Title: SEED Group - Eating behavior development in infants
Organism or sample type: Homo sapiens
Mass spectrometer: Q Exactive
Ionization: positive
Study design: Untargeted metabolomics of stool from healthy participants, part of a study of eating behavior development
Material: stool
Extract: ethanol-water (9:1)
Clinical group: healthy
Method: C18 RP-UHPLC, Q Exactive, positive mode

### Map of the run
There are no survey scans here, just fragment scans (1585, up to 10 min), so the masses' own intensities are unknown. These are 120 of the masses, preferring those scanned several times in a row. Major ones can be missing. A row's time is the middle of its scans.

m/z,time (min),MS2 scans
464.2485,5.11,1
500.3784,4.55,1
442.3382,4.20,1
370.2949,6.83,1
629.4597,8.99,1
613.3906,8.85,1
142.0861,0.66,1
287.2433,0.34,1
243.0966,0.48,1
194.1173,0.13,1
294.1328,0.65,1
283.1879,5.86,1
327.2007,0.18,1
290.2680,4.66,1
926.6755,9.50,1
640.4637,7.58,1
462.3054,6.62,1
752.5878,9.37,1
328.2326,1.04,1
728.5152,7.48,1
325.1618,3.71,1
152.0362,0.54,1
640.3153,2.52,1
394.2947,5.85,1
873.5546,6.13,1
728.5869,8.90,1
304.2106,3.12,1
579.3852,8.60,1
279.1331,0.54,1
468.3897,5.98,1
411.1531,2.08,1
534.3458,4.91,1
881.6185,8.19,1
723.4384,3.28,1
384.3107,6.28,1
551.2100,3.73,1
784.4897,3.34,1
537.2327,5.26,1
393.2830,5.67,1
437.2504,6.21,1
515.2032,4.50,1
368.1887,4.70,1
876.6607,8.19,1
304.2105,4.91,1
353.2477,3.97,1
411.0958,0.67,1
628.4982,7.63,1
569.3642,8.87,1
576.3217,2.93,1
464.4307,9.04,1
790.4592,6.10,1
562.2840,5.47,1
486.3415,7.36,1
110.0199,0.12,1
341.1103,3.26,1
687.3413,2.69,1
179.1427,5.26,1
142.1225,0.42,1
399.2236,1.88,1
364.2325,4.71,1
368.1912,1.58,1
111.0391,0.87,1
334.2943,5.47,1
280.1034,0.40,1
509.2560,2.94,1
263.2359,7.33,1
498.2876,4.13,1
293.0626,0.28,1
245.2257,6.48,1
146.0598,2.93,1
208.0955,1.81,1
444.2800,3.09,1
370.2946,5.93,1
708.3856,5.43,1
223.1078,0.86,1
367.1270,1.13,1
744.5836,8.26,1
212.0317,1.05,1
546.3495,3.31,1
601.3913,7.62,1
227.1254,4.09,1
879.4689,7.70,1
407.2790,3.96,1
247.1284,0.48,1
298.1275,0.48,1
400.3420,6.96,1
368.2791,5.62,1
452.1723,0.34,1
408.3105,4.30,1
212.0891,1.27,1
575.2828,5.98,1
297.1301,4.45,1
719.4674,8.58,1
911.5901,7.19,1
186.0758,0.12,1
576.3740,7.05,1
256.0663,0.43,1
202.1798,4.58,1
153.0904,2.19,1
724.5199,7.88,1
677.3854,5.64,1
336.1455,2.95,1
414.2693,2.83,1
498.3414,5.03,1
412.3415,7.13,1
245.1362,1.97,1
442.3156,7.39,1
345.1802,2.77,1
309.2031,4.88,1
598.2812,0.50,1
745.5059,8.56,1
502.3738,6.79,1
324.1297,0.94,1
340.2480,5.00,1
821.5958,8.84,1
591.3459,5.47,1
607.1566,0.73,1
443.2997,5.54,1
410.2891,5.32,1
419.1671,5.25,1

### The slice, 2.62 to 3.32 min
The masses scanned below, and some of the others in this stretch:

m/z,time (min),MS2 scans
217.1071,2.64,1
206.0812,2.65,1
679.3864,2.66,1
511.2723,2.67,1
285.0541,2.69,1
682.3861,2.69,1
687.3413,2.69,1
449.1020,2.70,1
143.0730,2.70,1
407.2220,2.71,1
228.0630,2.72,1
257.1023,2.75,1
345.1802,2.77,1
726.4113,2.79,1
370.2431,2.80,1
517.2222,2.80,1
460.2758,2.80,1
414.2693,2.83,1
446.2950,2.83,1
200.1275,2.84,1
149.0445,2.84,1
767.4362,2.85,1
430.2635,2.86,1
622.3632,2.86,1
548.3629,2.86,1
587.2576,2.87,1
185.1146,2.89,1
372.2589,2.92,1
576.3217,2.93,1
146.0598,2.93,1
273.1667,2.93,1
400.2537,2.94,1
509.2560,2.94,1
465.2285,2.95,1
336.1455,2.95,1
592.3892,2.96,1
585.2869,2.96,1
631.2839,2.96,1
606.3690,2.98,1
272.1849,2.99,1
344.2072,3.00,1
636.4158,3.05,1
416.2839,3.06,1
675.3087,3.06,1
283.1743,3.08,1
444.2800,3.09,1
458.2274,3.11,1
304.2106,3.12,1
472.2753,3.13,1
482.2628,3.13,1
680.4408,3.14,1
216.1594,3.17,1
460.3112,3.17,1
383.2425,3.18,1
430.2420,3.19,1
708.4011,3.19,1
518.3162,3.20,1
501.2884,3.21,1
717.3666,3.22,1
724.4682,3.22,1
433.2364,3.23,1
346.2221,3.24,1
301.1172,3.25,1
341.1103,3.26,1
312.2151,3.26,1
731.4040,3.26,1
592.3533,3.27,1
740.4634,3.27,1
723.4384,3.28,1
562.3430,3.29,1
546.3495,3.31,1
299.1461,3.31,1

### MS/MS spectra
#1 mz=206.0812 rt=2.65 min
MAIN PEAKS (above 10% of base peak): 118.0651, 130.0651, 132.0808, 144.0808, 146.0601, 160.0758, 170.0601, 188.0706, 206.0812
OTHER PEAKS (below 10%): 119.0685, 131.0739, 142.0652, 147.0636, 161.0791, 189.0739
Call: [M+H]+ of Indolelactic acid (C11H11NO3); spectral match. O=C(O)C(O)Cc1c[nH]c2ccccc12. Compound class: Indoles and derivatives.
Assigned peaks:
118.0651: C8H8N+ (*c1c[nH]c2ccccc12)
130.0651: C9H8N+ indolylmethyl (quinolinium)
132.0808: C9H10N+ (*Cc1c[nH]c2ccccc12)
142.0652: C10H8N+ (CH2O2 + H2O lost)
144.0808: C10H10N+ (CH2O3 lost)
146.0601: C9H8NO+ (C2H4O2 lost)
160.0758: C10H10NO+ (CH2O2 lost)
170.0601: C11H8NO+ (2 H2O lost)
188.0706: C11H10NO2+ (H2O lost)
206.0812: C11H12NO3+ precursor

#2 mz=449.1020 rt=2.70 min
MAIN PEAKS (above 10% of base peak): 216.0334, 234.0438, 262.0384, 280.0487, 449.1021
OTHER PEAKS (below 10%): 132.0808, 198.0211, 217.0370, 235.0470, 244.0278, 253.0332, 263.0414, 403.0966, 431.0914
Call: Formula candidates: C20H21N2O8S+ 0.30; C20H23N2O6P2+ 0.08. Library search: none.

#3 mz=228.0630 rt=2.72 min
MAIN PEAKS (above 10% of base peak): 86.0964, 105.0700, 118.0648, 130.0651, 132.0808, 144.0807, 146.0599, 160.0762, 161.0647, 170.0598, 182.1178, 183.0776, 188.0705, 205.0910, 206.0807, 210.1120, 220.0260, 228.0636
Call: Appears at about the same time as scan 1, and together they fit one molecule, C11H11NO3, as [M+H]+ there and [M+Na]+ here. That would make the ion C11H11NNaO3+.

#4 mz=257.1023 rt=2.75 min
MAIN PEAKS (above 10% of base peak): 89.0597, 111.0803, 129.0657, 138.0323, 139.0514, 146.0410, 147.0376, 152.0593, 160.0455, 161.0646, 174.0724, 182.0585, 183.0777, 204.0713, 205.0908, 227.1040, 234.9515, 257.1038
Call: Low-mass fragments fit 129.0657 C5H9N2O2+, 89.0597 C4H9O2+. No confident formula. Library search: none.

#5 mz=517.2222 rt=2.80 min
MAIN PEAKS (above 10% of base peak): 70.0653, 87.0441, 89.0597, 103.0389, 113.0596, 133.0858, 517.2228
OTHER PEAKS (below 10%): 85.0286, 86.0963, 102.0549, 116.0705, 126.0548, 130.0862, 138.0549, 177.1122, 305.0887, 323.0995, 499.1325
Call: Low-mass fragments fit 116.0705 C5H10NO2+, 103.0389 C4H7O3+, 102.0549 C4H8NO2+, 89.0597 C4H9O2+, 87.0441 C4H7O2+, 86.0963 C5H12N+, 85.0286 C4H5O2+, 70.0653 C4H8N+. Formula candidates: C19H37N2O14+ 0.21. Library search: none.

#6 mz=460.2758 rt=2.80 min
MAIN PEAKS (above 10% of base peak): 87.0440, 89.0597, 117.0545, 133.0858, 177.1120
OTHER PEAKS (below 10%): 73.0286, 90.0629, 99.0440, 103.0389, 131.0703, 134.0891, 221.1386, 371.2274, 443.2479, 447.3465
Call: Tentatively O=C(O)CCOCCOCCOCCOCCOCCOCCOCCOCCO (C19H38O11, [M+NH4]+). (p = 0.53).
Assigned peaks:
73.0286: C3H5O2+
87.0440: C4H7O2+
89.0597: C4H9O2+
103.0389: C4H7O3+
117.0545: C5H9O3+
177.1120: C8H17O4+
371.2274: C16H35O9+ (C3H7NO2 lost)
Candidates for C19H38O11 [M+NH4]+, with the chance of each:
O=C(O)CCOCCOCCOCCOCCOCCOCCOCCOCCO: 53%
none of these: 47%

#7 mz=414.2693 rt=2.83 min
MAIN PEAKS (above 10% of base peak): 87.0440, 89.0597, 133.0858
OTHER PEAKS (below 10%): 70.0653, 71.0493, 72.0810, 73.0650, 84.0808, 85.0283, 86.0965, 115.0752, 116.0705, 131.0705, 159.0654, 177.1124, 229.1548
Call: Likely formula C18H36O9 ([M+NH4]+, ion C18H40NO9+). (p = 0.70).
Assigned peaks:
87.0440: C4H7O2+
89.0597: C4H9O2+
115.0752: C6H11O2+
177.1124: C8H17O4+
Candidates for C18H36O9 [M+NH4]+, with the chance of each:
C=COCCOCCOCCOCCOCCOCCOCCOCCO: 34%
none of these: 66%

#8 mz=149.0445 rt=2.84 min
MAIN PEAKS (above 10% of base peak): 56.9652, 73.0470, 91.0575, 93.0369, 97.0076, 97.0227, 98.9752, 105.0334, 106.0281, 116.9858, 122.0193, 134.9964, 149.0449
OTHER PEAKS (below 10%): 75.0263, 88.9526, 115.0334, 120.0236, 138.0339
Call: No confident formula. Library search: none.

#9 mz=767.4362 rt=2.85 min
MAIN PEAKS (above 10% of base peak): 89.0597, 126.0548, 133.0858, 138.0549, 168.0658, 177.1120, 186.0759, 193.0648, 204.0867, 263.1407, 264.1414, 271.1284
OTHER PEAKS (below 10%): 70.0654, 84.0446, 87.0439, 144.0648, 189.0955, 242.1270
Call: Best ion formula, uncertain: C32H67N2O18+. This ion alone may not settle the call. (p = 0.87).
Assigned peaks:
70.0654: C4H8N+
84.0446: C4H6NO+
87.0439: C4H7O2+
89.0597: C4H9O2+
126.0548: C6H8NO2+
138.0549: C7H8NO2+
144.0648: C6H10NO3+
168.0658: C8H10NO3+
177.1120: C8H17O4+
186.0759: C8H12NO4+
193.0648: C14H9O+
204.0867: C8H14NO5+
271.1284: C12H19N2O5+

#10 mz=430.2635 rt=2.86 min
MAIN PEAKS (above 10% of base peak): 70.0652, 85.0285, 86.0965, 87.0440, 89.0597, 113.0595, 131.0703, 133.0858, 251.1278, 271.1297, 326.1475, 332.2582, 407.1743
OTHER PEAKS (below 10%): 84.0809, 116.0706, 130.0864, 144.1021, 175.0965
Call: Likely formula C18H36O10 ([M+NH4]+, ion C18H40NO10+). A better scan would help confirm this. (p = 0.85).
Assigned peaks:
85.0285: C4H5O2+
87.0440: C4H7O2+
89.0597: C4H9O2+
113.0595: C6H9O2+
131.0703: C6H11O3+
175.0965: C8H15O4+
Candidates for C18H36O10 [M+NH4]+, with the chance of each:
COC(=O)CCOCCOCCOCCOCCOCCOCCOCCO: 10%
O=CCOCCOCCOCCOCCOCCOCCOCCOCCO (in silico): 4%
none of these: 86%

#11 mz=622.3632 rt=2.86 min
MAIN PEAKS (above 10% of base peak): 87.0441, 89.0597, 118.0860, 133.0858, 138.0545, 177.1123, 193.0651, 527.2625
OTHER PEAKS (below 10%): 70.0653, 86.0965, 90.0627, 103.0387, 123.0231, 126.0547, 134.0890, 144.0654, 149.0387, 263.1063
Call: Likely formula C26H52O15 ([M+NH4]+, ion C26H56NO15+). (p = 0.81).
Assigned peaks:
87.0441: C4H7O2+
89.0597: C4H9O2+
103.0387: C4H7O3+
177.1123: C8H17O4+
193.0651: C14H9O+
263.1063: C18H15O2+
Candidates for C26H52O15 [M+NH4]+, with the chance of each:
CC1OC(OCCOCCOCCOCCOCCOCCOCCOCCOCCOCCO)C(O)C(O)C1O (in silico): 8%
O=C(CO)OCCOCCOCCOCCOCCOCCOCCOCCOCCOCCOCCOCCO: 4%
O=C(CCOCCOCCOCCOCCOCCOCCOCCOCCOCCOCCO)OCC(O)CO (in silico): 3%
none of these: 85%

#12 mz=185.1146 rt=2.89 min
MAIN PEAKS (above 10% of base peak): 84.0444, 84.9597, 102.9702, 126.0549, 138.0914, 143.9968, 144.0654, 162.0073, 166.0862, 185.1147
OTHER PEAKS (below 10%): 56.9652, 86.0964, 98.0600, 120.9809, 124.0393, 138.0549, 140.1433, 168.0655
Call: Ion formula C8H18NaO3+; adduct and structure open. This ion alone may not settle the call. Much of the strong signal is not assigned to this ion.

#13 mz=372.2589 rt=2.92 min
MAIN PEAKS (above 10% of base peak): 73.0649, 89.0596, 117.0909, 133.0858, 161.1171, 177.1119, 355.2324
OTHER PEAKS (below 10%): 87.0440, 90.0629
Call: [M+NH4]+ of C16H34O8, probably CCOCCOCCOCCOCCOCCOCCOCCO. (p = 0.73). Likely class: Organooxygen compounds.
Assigned peaks:
73.0649: C4H9O+ (*CCOCC)
89.0596: C4H9O2+
117.0909: C6H13O2+ (*CCOCCOCC)
161.1171: C8H17O3+ (*CCOCCOCCOCC)
177.1119: C8H17O4+
355.2324: C16H35O8+ (NH3 lost)
Candidates for C16H34O8 [M+NH4]+, with the chance of each:
CCOCCOCCOCCOCCOCCOCCOCCO: 73%
none of these: 27%

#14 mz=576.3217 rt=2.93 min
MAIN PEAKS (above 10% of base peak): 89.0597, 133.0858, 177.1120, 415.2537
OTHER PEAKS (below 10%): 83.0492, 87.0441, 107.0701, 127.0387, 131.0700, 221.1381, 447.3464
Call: Likely formula C24H46O14 ([M+NH4]+, ion C24H50NO14+). A better scan would help confirm this. (p = 0.89).
Assigned peaks:
83.0492: C5H7O+
87.0441: C4H7O2+
89.0597: C4H9O2+
177.1120: C8H17O4+
415.2537: C18H39O10+ (C6H11NO4 lost)
Candidates for C24H46O14 [M+NH4]+, with the chance of each:
O=C(O)CCC(=O)OCCOCCOCCOCCOCCOCCOCCOCCOCCOCCO (in silico): 13%
none of these: 87%

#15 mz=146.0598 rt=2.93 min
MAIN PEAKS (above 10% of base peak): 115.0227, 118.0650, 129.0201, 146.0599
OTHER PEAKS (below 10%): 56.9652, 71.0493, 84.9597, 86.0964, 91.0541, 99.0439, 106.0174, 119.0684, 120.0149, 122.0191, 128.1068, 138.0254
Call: Ion formula C9H8NO+; adduct and structure open. A better scan would help confirm this. (p = 0.98).
Assigned peaks:
91.0541: C7H7+ (C2HNO lost)
118.0650: C8H8N+ (CO lost)
146.0599: C9H8NO+ precursor

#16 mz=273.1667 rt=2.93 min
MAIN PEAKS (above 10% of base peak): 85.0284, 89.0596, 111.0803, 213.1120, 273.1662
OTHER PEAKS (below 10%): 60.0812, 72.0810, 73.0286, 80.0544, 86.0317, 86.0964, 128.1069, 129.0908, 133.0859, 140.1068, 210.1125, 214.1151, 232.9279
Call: Low-mass fragments fit 89.0596 C4H9O2+, 86.0964 C5H12N+, 73.0286 C3H5O2+, 72.0810 C4H10N+, 60.0812 C3H10N+. No confident formula. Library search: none.

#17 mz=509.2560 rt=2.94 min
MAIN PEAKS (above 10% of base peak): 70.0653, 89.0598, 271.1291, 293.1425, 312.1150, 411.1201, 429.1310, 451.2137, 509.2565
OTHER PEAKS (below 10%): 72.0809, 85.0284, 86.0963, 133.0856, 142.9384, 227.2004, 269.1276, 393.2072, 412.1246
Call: Low-mass fragments fit 89.0598 C4H9O2+, 70.0653 C4H8N+. No confident formula. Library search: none.

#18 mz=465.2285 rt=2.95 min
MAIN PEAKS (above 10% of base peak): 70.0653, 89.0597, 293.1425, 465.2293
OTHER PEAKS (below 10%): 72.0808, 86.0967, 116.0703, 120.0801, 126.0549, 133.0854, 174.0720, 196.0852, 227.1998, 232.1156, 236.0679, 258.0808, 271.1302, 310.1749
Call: Low-mass fragments fit 120.0801 C8H10N+, 116.0703 C5H10NO2+, 89.0597 C4H9O2+, 86.0967 C5H12N+, 72.0808 C4H10N+, 70.0653 C4H8N+. No confident formula. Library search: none.

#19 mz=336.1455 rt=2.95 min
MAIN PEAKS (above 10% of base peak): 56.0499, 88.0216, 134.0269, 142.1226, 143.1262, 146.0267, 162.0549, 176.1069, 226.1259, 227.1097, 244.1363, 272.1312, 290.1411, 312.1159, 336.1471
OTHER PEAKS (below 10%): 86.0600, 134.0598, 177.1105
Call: Neutral losses: CH2O2 to 290.1411, CH2O2 + H2O to 272.1312. Low-mass fragments fit 86.0600 C4H8NO+, 56.0499 C3H6N+. Formula candidates: C14H26NO6S+ 0.45. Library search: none.

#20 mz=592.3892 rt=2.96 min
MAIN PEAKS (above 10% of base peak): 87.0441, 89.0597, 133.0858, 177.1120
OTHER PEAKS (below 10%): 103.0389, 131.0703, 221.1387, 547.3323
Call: Likely formula C26H54O13 ([M+NH4]+, ion C26H58NO13+). (p = 0.77). Likely class: Organooxygen compounds.
Assigned peaks:
87.0441: C4H7O2+
89.0597: C4H9O2+
131.0703: C6H11O3+
177.1120: C8H17O4+
Candidates for C26H54O13 [M+NH4]+, with the chance of each:
CCOCCOCCOCCOCCOCCOCCOCCOCCOCCOCCOCCOCCO: 43%
OCCOCCOCCOCCOCCOCCCCOCCOCCOCCOCCOCCOCCO: 5%
none of these: 52%

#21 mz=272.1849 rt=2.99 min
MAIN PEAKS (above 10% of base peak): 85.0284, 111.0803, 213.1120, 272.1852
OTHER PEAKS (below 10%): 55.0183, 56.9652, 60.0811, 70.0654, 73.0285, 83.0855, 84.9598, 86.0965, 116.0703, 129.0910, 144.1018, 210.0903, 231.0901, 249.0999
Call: CAR 7:1, C14H25NO4, [M+H]+; acylcarnitine by its class-specific fragments.
Assigned peaks:
60.0811: C3H10N+
85.0284: C4H5O2+ (C10H21NO2 lost)
111.0803: C7H11O+ (C7H15NO3 lost)
129.0910: C7H13O2+ (C7H13NO2 lost)
213.1120: C11H17O4+ (C3H9N lost)
272.1852: C14H26NO4+ precursor

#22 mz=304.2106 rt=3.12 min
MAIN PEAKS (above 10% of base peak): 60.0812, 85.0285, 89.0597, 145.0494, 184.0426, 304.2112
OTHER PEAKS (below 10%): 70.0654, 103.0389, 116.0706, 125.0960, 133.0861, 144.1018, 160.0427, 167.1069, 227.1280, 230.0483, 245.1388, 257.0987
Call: Lipid: CAR 8:0;O (C15H29NO5, [M+H]+).
Assigned peaks:
60.0812: C3H10N+
85.0285: C4H5O2+
89.0597: C4H9O2+
103.0389: C4H7O3+
116.0706: C5H10NO2+ (C10H20O3 lost)
125.0960: C8H13O+ (C7H17NO4 lost)
145.0494: C6H9O4+ (C9H21NO lost)
227.1280: C12H19O4+
245.1388: C12H21O5+ (C3H9N lost)
304.2112: C15H30NO5+ precursor

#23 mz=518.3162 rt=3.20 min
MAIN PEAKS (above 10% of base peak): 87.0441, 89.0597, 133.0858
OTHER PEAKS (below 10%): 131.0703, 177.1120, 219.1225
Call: Likely formula C22H44O12 ([M+NH4]+, ion C22H48NO12+). (p = 1.00). Likely class: Carboxylic acids and derivatives.
Assigned peaks:
87.0441: C4H7O2+
89.0597: C4H9O2+
Candidates for C22H44O12 [M+NH4]+, with the chance of each:
CC(=O)OCCOCCOCCOCCOCCOCCOCCOCCOCCOCCO (in silico): 21%
COC(=O)CCOCCOCCOCCOCCOCCOCCOCCOCCOCCO: 3%
none of these: 76%

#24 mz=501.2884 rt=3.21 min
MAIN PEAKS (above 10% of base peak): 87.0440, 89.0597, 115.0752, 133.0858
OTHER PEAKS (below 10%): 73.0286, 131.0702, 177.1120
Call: Elutes with scan 23, and together they fit one molecule, C22H44O12, as [M+NH4]+ there and [M+H]+ here. So this ion is probably C22H45O12+.
Assigned peaks:
73.0286: C3H5O2+
87.0440: C4H7O2+
89.0597: C4H9O2+
115.0752: C6H11O2+
177.1120: C8H17O4+

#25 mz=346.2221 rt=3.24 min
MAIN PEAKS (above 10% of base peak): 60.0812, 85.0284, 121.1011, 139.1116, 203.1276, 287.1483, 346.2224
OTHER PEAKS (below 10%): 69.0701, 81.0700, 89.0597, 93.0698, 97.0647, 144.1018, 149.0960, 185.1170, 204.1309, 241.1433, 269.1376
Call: Fragments are those of a acylcarnitine. Mass fits CAR 10:1;O2, C17H31NO6, as [M+H]+.
Assigned peaks:
60.0812: C3H10N+
81.0700: C6H9+
85.0284: C4H5O2+
89.0597: C4H9O2+
93.0698: C7H9+
121.1011: C9H13+
139.1116: C9H15O+
144.1018: C7H14NO2+
185.1170: C10H17O3+ (C7H15NO3 lost)
203.1276: C10H19O4+ (C7H13NO2 lost)
241.1433: C13H21O4+ (C4H11NO2 lost)
269.1376: C14H21O5+
287.1483: C14H23O6+ (C3H9N lost)
346.2224: C17H32NO6+ precursor

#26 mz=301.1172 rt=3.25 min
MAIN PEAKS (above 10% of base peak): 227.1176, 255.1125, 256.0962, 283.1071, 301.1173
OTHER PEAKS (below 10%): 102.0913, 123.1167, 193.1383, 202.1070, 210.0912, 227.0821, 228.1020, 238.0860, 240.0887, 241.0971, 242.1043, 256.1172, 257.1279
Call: Likely formula C16H16N2O4 ([M+H]+, ion C16H17N2O4+). (p = 0.81).
Assigned peaks:
210.0912: C14H12NO+ (C2H5NO3 lost)
227.0821: C13H11N2O2+ (C3H6O2 lost)
227.1176: C14H15N2O+ (C2H2O3 lost)
241.0971: C14H13N2O2+ (C2H4O2 lost)
255.1125: C15H15N2O2+ (CH2O2 lost)
256.0962: C15H14NO3+ (CH3NO lost)
283.1071: C16H15N2O3+ (H2O lost)
301.1173: C16H17N2O4+ precursor
Candidates for C16H16N2O4 [M+H]+, with the chance of each:
C=CC1=C(C)C(=CC2=C(C)C(=CCC(=O)O)C(=O)N2)NC1=O (in silico): 5%
C=CC1=C(C)C(=O)NC1=CC1=C(C)C(=CCC(=O)O)C(=O)N1 (in silico): 5%
none of these: 90%

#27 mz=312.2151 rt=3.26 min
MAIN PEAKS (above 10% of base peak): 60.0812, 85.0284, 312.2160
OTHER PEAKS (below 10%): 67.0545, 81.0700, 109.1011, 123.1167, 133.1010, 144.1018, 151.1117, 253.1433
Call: [M+H]+ of CAR 10:2, C17H29NO4 (rule-based lipid annotation).
Assigned peaks:
60.0812: C3H10N+
85.0284: C4H5O2+
109.1011: C8H13+
253.1433: C14H21O4+ (C3H9N lost)
312.2160: C17H30NO4+ precursor

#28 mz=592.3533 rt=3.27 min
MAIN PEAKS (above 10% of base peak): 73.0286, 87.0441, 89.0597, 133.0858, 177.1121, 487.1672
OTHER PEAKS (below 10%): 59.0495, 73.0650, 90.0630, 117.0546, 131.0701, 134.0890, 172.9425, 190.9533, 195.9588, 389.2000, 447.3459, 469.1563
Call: Likely formula C25H50O14 ([M+NH4]+, ion C25H54NO14+). (p = 0.93). Likely class: Carboxylic acids and derivatives.
Assigned peaks:
73.0286: C3H5O2+
87.0441: C4H7O2+
89.0597: C4H9O2+
117.0546: C5H9O3+
131.0701: C6H11O3+
177.1121: C8H17O4+
389.2000: C15H33O11+
Candidates for C25H50O14 [M+NH4]+, with the chance of each:
O=COCCOCCOCCOCCOCCOCCOCCOCCOCCOCCOCCOCCO (in silico): 19%
COC(=O)COCCOCCOCCOCCOCCOCCOCCOCCOCCOCCOCCO: 5%
O=C(O)CCOCCOCCOCCOCCOCCOCCOCCOCCOCCOCCOCCO: 4%
none of these: 72%

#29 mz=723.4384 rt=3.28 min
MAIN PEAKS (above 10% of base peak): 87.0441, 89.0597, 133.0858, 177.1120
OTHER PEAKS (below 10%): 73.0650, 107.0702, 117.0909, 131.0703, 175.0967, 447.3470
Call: C32H66O17, seen as [M+H]+; assigned to HO-PEG16-OH, OCCOCCOCCOCCOCCOCCOCCOCCOCCOCCOCCOCCOCCOCCOCCOCCO. (p = 0.95). Likely class: Organooxygen compounds.
Assigned peaks:
87.0441: C4H7O2+
89.0597: C4H9O2+ (*CCOCCO)
131.0703: C6H11O3+
177.1120: C8H17O4+ (*CCOCCOCCOCCO)
Candidates for C32H66O17 [M+H]+, with the chance of each:
HO-PEG16-OH, OCCOCCOCCOCCOCCOCCOCCOCCOCCOCCOCCOCCOCCOCCOCCOCCO: 95%
none of these: 5%

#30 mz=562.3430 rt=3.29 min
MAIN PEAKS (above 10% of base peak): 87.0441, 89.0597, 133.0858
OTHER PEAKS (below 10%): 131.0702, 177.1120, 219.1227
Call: Likely formula C24H48O13 ([M+NH4]+, ion C24H52NO13+). (p = 1.00). Likely class: Organooxygen compounds.
Assigned peaks:
87.0441: C4H7O2+
89.0597: C4H9O2+
Candidates for C24H48O13 [M+NH4]+, with the chance of each:
CC(=O)OCCOCCOCCOCCOCCOCCOCCOCCOCCOCCOCCO (in silico): 22%
none of these: 78%

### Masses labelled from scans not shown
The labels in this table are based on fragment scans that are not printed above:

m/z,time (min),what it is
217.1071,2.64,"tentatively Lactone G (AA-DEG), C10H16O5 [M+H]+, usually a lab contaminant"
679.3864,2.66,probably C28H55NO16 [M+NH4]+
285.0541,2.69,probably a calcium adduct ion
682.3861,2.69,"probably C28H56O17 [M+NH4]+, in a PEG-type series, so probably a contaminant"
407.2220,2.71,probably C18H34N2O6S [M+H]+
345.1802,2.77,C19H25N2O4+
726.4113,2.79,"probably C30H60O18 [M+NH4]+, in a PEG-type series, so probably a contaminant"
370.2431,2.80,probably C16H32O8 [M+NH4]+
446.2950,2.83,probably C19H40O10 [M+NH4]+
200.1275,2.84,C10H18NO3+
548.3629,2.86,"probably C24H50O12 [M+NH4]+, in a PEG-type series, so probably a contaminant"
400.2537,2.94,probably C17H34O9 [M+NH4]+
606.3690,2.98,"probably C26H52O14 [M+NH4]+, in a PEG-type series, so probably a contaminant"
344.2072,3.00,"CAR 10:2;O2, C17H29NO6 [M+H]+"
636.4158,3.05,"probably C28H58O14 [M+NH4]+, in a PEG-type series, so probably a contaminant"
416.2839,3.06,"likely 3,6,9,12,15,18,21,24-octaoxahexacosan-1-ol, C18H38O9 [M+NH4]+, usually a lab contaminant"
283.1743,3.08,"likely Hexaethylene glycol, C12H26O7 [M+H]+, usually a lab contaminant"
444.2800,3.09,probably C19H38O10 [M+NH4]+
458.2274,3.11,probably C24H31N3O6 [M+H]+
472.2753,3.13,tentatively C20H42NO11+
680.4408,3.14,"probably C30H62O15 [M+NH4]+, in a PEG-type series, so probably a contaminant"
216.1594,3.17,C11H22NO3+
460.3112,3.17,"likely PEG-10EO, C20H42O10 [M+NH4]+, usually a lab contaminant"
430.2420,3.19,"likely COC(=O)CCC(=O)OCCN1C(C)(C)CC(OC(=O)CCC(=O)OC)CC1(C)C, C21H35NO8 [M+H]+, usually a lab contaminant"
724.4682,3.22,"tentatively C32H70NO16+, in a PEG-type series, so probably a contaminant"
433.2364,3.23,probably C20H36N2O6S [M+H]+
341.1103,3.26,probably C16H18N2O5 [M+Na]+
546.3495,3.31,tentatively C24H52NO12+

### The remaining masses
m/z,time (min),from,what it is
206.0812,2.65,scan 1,"putatively Indolelactic acid, C11H11NO3 [M+H]+"
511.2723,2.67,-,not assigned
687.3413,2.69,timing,"probably [M+Na]+ of the molecule that gives 682.3861 (C28H56O17), in a PEG-type series, so probably a contaminant"
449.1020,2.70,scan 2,not assigned
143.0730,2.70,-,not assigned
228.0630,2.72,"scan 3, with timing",probably [M+Na]+ of the molecule that gives 206.0812 (putatively Indolelactic acid)
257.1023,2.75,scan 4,not assigned
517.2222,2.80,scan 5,not assigned
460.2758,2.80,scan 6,"tentatively O=C(O)CCOCCOCCOCCOCCOCCOCCOCCOCCO, C19H38O11 [M+NH4]+, usually a lab contaminant"
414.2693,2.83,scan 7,probably C18H36O9 [M+NH4]+
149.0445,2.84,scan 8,not assigned
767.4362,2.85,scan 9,tentatively C32H67N2O18+
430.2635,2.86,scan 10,"probably C18H36O10 [M+NH4]+, in a PEG-type series, so probably a contaminant"
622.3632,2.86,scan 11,probably C26H52O15 [M+NH4]+
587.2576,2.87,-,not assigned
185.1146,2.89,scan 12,probably C8H18NaO3+ (the spectrum may be mixed)
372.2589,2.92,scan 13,"likely CCOCCOCCOCCOCCOCCOCCOCCO, C16H34O8 [M+NH4]+, usually a lab contaminant"
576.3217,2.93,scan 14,probably C24H46O14 [M+NH4]+
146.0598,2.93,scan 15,probably C9H8NO+
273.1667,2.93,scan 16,not assigned
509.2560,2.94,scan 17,not assigned
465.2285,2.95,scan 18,not assigned
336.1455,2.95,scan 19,not assigned
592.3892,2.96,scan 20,"probably C26H54O13 [M+NH4]+, in a PEG-type series, so probably a contaminant"
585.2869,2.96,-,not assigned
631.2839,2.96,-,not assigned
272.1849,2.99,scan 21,"CAR 7:1, C14H25NO4 [M+H]+"
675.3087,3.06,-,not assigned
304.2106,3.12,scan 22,"CAR 8:0;O, C15H29NO5 [M+H]+"
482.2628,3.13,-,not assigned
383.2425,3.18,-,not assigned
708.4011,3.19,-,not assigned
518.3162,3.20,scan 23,"probably C22H44O12 [M+NH4]+, in a PEG-type series, so probably a contaminant"
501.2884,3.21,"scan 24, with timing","probably [M+H]+ of the molecule that gives 518.3162 (C22H44O12), in a PEG-type series, so probably a contaminant"
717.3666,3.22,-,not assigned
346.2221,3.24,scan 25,"CAR 10:1;O2, C17H31NO6 [M+H]+"
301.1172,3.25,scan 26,probably C16H16N2O4 [M+H]+
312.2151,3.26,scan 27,"CAR 10:2, C17H29NO4 [M+H]+"
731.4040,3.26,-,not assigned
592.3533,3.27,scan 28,probably C25H50O14 [M+NH4]+
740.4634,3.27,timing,"probably [M+NH4]+ of the molecule that gives 723.4384 (HO-PEG16-OH), usually a lab contaminant"
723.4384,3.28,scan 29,"HO-PEG16-OH, C32H66O17 [M+H]+, usually a lab contaminant"
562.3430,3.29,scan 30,"probably C24H48O13 [M+NH4]+, in a PEG-type series, so probably a contaminant"
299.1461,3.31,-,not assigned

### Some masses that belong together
- At 2.65 min, 2 masses probably come from one molecule, putatively Indolelactic acid (C11H11NO3): 206.0812 [M+H]+ and 228.0630 [M+Na]+.
- At 2.69 min, 2 masses probably come from one molecule, C28H56O17, in a PEG-type series, so probably a contaminant: 682.3861 [M+NH4]+ and 687.3413 [M+Na]+.
- At 3.20 min, 2 masses probably come from one molecule, C22H44O12, in a PEG-type series, so probably a contaminant: 518.3162 [M+NH4]+ and 501.2884 [M+H]+.
- At 3.28 min, 2 masses probably come from one molecule, HO-PEG16-OH (C32H66O17), usually a lab contaminant: 723.4384 [M+H]+ and 740.4634 [M+NH4]+.